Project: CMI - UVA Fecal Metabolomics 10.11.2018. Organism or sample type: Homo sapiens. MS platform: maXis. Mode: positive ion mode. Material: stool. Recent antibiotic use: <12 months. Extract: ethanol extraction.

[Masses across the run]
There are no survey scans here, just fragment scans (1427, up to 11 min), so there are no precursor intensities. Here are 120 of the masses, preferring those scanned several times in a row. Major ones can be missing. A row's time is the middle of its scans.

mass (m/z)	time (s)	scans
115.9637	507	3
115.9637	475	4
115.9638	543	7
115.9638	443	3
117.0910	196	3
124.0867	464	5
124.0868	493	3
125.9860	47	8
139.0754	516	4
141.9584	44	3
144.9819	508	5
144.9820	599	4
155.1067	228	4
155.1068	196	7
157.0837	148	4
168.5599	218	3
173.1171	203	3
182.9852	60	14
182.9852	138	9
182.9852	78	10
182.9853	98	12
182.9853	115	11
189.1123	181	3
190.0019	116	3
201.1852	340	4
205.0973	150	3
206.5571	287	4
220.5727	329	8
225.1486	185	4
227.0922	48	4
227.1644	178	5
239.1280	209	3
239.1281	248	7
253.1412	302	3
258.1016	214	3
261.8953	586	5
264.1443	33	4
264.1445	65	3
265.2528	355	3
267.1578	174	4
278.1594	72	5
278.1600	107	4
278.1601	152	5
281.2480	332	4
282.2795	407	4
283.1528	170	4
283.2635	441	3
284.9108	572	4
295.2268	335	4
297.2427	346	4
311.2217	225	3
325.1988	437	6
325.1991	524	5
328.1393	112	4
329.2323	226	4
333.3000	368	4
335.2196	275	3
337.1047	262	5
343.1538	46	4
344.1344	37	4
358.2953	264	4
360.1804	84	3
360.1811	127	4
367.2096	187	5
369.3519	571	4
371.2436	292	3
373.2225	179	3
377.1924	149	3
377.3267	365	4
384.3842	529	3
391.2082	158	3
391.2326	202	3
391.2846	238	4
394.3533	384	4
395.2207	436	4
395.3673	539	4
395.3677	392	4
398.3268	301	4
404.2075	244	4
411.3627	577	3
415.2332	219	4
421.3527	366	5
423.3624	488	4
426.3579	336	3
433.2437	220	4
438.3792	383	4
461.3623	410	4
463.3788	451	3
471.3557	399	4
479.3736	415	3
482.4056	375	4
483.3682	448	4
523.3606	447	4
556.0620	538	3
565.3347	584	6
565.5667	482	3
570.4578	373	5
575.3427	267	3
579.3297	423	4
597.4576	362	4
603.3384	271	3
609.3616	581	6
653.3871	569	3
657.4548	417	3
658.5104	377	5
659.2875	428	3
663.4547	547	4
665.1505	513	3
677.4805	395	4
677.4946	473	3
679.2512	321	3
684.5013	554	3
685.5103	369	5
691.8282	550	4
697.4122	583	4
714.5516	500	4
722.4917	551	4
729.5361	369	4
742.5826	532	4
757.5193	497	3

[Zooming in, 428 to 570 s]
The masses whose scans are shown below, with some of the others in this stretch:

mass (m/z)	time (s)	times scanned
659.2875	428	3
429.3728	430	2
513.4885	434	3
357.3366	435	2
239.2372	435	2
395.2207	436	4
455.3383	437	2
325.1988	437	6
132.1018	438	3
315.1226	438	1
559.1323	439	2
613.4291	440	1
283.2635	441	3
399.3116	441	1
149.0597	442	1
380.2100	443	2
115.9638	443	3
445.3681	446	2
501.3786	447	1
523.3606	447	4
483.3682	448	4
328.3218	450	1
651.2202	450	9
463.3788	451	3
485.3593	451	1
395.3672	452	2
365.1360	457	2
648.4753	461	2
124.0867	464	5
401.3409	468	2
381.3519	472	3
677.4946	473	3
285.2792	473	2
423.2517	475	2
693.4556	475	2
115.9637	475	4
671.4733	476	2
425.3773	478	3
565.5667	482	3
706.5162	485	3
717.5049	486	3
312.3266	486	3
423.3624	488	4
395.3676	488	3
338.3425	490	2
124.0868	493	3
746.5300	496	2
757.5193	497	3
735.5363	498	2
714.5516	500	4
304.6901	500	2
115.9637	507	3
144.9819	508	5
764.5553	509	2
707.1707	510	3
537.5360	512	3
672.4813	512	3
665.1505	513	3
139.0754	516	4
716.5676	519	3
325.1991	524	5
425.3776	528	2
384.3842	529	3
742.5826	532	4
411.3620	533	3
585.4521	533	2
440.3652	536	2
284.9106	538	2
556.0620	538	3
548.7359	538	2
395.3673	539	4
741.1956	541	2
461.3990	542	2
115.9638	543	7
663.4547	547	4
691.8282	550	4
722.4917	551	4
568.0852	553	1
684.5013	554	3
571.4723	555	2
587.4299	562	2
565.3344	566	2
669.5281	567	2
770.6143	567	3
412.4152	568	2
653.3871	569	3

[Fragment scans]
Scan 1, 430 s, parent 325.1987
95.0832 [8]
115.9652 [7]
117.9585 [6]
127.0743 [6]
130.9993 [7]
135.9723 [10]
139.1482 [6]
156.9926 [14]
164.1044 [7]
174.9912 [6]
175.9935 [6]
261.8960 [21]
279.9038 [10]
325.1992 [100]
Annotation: Fragments with one fitting formula: 139.1482 C10H19+. Formula: undetermined. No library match.

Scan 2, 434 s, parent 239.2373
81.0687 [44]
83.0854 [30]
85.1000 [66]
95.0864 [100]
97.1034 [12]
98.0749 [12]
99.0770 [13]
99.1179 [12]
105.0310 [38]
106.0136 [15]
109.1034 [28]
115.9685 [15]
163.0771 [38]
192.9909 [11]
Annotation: Ion formula probably C16H31O+.

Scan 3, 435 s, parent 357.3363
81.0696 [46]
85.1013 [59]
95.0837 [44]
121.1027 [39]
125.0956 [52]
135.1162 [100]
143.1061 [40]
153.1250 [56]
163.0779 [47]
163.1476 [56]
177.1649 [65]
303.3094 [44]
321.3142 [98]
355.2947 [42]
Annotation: Composition C22H45O3+; not identified further.

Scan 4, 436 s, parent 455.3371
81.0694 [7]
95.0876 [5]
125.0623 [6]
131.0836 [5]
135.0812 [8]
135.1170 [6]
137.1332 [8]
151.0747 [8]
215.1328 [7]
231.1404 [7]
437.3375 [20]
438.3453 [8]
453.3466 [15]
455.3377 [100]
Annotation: Fragments with one fitting formula: 135.1170 C10H15+, 81.0694 C6H9+. Formula: undetermined. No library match.

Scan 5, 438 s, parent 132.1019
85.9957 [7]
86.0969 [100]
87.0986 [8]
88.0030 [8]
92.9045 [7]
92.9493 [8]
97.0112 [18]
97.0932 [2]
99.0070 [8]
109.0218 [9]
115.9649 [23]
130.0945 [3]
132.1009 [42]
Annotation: Tentatively Leucine, CC(C)CC(N)C(=O)O or a related isomer (C6H13NO2, [M+H]+). Confidence 0.51. Class: Carboxylic acids and derivatives.
Peak formulas, by exact mass:
  86.0969 = C5H12N+ loss of CH2O2

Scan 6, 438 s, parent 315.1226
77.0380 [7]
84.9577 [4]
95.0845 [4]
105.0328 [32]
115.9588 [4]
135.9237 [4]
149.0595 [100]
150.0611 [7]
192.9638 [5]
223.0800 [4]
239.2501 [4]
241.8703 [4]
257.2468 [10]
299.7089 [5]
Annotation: Tentatively Diethylene glycol dibenzoate, O=C(OCCOCCOC(=O)c1ccccc1)c1ccccc1 or a related isomer (C18H18O5, [M+H]+). A better scan would help confirm this. Confidence 0.68.
Peak formulas, by exact mass:
  77.0380 = C6H5+
  95.0845 = C7H11+
  105.0328 = C7H5O+
  149.0595 = C9H9O2+
Structure candidates for C18H18O5 [M+H]+, most likely first:
  Diethylene glycol dibenzoate, O=C(OCCOCCOC(=O)c1ccccc1)c1ccccc1 42%
  not listed 58%

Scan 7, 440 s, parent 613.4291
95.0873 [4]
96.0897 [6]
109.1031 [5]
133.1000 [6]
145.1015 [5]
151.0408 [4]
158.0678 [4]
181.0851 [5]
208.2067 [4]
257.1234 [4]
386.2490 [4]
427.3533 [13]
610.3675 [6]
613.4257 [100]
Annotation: Fragments with one fitting formula: 145.1015 C11H13+. Formula: undetermined. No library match.

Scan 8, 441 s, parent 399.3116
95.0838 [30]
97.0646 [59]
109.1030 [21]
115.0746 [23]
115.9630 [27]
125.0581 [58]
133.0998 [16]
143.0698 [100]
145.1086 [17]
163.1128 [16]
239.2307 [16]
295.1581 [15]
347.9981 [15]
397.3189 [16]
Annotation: Ion formula probably C23H43O5+. A better scan would help confirm this. Much of the strong signal is not assigned to this ion.

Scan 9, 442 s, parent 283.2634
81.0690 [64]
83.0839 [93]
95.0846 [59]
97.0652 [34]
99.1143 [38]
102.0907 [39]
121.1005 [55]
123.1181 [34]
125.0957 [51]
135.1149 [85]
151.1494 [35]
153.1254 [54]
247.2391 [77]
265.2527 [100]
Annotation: Composition C18H35O2+; not identified further. A better scan would help confirm this.

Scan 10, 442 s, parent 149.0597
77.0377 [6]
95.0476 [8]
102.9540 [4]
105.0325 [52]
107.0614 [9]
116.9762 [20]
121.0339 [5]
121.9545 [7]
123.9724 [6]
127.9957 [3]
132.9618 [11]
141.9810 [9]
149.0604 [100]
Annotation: Likely formula C9H8O2 ([M+H]+, ion C9H9O2+).

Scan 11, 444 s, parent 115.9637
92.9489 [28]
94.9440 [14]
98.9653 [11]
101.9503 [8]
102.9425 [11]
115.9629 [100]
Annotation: Reads as inorganic or metal-containing ion. Confidence 0.65.

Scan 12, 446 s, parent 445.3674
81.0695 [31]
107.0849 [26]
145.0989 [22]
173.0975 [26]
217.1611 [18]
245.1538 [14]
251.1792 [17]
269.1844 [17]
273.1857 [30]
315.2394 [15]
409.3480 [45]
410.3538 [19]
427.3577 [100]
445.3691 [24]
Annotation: Composition C29H49O3+; not identified further.

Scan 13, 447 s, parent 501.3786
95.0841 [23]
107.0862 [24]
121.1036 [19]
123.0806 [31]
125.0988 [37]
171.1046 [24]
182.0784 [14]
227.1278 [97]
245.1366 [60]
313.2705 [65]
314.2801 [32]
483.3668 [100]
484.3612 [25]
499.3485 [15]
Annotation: Composition C28H53O7+; not identified further. A better scan would help confirm this.

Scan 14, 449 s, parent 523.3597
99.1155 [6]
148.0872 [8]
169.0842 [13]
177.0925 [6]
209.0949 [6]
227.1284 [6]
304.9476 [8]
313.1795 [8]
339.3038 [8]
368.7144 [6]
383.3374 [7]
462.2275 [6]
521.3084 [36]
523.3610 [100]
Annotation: Ion formula probably C28H52NaO7+. A better scan would help confirm this.

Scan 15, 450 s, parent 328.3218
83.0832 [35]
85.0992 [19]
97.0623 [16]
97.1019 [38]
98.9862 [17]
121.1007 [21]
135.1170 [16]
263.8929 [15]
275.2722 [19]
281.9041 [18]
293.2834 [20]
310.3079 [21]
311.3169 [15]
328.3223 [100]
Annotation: Composition C20H42NO2+; not identified further.

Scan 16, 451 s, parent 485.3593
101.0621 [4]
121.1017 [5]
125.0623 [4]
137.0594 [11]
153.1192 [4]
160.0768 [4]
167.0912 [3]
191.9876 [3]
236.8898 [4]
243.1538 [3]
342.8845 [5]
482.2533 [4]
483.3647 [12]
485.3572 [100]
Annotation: Ion formula probably C29H50NaO4+. This ion alone may not settle the call.

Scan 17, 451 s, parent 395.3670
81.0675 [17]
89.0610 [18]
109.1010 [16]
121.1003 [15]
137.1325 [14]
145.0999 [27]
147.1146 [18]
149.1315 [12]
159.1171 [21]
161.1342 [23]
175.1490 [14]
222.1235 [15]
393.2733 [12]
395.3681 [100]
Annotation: Ion formula probably C29H47+. A better scan would help confirm this.

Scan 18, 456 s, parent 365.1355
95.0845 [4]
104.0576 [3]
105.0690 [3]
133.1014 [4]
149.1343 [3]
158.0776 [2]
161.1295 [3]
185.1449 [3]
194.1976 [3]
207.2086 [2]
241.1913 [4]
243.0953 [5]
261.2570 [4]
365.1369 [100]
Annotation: Ion formula probably C20H22NaO5+. A better scan would help confirm this.

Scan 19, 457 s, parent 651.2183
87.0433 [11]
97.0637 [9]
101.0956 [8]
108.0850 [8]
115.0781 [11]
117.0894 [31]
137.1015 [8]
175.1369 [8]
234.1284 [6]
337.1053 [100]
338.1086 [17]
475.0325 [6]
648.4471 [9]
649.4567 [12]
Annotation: Ion formula probably C36H36NaO10+. A better scan would help confirm this. Confidence 0.79.
Peak formulas, by exact mass:
  87.0433 = C4H7O2+
  97.0637 = C6H9O+
  101.0956 = C6H13O+

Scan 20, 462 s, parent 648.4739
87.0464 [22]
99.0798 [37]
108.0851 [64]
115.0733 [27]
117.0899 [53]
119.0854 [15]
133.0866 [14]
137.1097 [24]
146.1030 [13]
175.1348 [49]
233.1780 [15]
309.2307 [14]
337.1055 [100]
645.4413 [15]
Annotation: Fragments with one fitting formula: 119.0854 C9H11+, 99.0798 C6H11O+. Formula: undetermined. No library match.

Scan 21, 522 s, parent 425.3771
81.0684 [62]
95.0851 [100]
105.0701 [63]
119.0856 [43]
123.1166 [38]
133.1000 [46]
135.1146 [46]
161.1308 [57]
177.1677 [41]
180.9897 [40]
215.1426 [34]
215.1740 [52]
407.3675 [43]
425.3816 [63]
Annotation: Fragments with one fitting formula: 123.1166 C9H15+, 119.0856 C9H11+, 105.0701 C8H9+, 95.0851 C7H11+. Formula: undetermined. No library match.

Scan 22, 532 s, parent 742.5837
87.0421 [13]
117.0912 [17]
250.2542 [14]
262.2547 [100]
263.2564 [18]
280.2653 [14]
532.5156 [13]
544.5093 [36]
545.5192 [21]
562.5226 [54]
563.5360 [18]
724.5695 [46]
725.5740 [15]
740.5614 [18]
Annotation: Composition C42H80NO9+; not identified further. A better scan would help confirm this.

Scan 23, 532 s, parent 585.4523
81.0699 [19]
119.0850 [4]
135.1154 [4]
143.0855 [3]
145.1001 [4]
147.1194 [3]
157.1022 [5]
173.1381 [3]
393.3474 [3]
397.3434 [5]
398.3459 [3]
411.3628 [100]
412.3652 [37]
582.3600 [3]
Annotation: Ion formula probably C37H61O5+. Confidence 0.87.
Peak formulas, by exact mass:
  81.0699 = C6H9+
  411.3628 = C29H47O+
Structure candidates for C37H60O5 [M+H]+, most likely first:
  CC1(C)CCC2(C(=O)OCCCCCCC(=O)O)CCC3(C)C(=CCC4C5(C)CCC(O)C(C)(C)C5CCC43C)C2C1 14%
  CC(OC(=O)C(C)(C)C)OC(=O)C12CCC(C)C(C)C1C1=CCC3C4(C)CCC(O)C(C)(C)C4CCC3(C)C1(C)CC2 3%
  not listed 83%

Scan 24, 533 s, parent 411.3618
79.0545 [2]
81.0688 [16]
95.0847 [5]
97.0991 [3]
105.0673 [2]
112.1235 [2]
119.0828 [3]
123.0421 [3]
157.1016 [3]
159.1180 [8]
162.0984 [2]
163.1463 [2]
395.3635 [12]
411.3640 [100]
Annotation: Fragments with one fitting formula: 79.0545 C6H7+. Formula: undetermined. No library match.

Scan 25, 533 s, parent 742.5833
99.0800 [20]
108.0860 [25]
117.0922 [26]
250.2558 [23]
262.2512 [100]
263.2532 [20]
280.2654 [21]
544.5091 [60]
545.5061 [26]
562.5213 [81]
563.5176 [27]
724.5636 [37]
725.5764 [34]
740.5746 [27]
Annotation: Composition C42H80NO9+; not identified further. A better scan would help confirm this.

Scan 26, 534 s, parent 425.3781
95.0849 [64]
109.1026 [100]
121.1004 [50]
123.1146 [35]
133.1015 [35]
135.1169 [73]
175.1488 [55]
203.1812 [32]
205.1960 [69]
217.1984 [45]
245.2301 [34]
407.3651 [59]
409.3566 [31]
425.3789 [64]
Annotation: Composition C30H49O+; not identified further.

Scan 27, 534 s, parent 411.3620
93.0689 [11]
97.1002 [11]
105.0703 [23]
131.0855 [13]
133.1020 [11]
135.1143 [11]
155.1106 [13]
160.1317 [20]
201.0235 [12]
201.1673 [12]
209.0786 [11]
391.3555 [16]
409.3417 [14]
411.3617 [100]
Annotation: Composition C29H47O+; not identified further. A better scan would help confirm this.

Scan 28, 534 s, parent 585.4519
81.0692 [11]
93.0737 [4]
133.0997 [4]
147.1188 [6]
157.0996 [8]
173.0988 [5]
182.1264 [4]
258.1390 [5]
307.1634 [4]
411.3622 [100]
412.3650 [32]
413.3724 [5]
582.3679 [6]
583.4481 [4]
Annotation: Ion formula probably C37H61O5+. Confidence 0.87.
Peak formulas, by exact mass:
  81.0692 = C6H9+
  411.3622 = C29H47O+

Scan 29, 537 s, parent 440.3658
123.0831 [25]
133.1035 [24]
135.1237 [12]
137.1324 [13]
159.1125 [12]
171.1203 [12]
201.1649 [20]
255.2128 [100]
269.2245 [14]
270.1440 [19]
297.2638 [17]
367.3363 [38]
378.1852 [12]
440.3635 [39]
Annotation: Fragments with one fitting formula: 159.1125 C7H15N2O2+, 137.1324 C10H17+. Formula: undetermined. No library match.

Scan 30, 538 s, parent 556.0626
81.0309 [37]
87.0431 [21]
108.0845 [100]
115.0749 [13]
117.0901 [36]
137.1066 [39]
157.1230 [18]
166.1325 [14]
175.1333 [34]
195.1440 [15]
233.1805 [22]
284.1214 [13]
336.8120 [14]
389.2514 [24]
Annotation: Ion formula probably C22H18Cl2F6N3O3+. A better scan would help confirm this.

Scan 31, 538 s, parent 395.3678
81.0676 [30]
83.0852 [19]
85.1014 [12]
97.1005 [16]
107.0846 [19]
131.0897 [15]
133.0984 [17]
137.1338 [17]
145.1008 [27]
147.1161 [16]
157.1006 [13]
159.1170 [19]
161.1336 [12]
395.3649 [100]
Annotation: Ion formula probably C29H47+.

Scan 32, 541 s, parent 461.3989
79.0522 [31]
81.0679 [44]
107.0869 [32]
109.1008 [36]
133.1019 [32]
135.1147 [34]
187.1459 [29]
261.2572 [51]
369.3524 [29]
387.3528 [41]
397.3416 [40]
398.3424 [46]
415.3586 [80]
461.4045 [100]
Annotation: Fragments with one fitting formula: 109.1008 C8H13+. Formula: undetermined. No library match.

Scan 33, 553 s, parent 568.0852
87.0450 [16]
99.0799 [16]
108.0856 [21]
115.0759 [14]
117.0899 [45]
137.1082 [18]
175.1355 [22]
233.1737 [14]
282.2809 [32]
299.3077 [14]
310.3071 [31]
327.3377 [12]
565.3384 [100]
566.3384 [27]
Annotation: Fragments with one fitting formula: 99.0799 C6H11O+. Formula: undetermined. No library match.

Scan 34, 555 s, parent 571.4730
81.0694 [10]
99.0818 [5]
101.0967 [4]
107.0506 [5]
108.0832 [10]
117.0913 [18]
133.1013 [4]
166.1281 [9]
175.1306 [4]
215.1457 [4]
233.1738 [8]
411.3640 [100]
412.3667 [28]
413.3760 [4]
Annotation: Fragments with one fitting formula: 117.0913 C6H13O2+, 81.0694 C6H9+. Formula: undetermined. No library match.

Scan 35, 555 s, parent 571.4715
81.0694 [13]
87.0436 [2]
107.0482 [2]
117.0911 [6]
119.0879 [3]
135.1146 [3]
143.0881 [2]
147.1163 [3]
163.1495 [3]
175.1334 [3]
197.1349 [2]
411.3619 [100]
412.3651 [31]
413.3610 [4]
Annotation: Fragments with one fitting formula: 117.0911 C6H13O2+, 81.0694 C6H9+. Formula: undetermined. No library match.

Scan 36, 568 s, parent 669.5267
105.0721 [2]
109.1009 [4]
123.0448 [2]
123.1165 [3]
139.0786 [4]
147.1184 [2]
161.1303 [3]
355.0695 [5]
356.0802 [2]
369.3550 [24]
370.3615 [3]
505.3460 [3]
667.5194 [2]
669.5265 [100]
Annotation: Fragments with one fitting formula: 123.1165 C9H15+, 109.1009 C8H13+. Formula: undetermined. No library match.

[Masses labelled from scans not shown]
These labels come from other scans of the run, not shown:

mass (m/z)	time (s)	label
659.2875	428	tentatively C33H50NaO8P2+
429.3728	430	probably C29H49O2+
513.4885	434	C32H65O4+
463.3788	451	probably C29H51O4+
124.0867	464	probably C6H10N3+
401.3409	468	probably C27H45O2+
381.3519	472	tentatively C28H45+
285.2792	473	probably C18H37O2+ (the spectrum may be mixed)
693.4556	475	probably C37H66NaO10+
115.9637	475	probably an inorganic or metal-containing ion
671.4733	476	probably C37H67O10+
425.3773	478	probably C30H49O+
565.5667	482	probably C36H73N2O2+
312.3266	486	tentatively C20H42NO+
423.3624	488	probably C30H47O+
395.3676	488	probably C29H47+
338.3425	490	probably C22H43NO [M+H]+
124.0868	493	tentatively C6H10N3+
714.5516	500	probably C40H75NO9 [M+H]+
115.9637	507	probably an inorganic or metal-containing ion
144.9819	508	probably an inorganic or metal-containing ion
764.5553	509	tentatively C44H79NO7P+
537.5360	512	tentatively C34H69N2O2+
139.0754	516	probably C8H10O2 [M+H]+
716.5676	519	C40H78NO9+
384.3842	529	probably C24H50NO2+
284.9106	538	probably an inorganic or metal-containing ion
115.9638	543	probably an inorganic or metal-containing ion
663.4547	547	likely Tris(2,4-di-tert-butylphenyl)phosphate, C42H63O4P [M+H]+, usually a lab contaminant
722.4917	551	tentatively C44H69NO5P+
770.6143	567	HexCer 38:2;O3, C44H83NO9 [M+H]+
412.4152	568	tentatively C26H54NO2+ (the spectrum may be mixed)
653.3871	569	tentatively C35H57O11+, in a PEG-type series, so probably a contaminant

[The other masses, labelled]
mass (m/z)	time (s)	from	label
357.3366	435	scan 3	probably C22H45O3+
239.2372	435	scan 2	tentatively C16H31O+
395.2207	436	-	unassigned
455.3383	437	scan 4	unassigned
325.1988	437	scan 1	unassigned
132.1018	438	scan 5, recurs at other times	tentatively Leucine or an isomer, C6H13NO2 [M+H]+ (perhaps background, or a peak's tail)
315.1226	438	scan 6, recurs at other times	tentatively Diethylene glycol dibenzoate or an isomer, C18H18O5 [M+H]+, usually a lab contaminant (perhaps background, or a peak's tail)
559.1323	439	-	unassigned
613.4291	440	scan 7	unassigned
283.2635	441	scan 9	probably C18H35O2+
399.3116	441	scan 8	tentatively C23H43O5+ (the spectrum may be mixed)
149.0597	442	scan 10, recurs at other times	probably C9H8O2 [M+H]+ (perhaps background, or a peak's tail)
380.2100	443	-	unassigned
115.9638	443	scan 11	probably an inorganic or metal-containing ion
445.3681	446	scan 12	probably C29H49O3+
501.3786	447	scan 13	probably C28H53O7+
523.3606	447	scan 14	tentatively C28H52NaO7+
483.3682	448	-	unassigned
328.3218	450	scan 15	probably C20H42NO2+
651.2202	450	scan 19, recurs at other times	tentatively C36H36NaO10+ (perhaps background, or a peak's tail)
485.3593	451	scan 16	tentatively C29H50NaO4+
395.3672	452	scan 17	tentatively C29H47+
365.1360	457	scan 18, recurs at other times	tentatively C20H22NaO5+ (perhaps background, or a peak's tail)
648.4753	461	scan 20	unassigned
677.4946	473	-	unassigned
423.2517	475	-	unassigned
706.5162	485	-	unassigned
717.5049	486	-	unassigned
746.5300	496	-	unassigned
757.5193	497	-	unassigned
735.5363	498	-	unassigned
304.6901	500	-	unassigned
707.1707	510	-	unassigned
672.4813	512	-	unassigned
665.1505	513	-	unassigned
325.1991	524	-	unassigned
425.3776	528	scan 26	probably C30H49O+
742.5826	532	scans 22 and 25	probably C42H80NO9+
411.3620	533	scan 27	probably C29H47O+
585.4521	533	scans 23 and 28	tentatively C37H61O5+
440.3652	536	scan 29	unassigned
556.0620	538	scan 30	tentatively C22H18Cl2F6N3O3+
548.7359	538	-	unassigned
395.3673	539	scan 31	tentatively C29H47+
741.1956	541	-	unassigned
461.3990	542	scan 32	unassigned
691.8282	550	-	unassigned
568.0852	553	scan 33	unassigned
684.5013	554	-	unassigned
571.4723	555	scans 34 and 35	unassigned
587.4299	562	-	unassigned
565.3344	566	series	probably a PEG-type polymer or detergent, in a series 44.026 Da apart in neutral mass
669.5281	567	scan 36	unassigned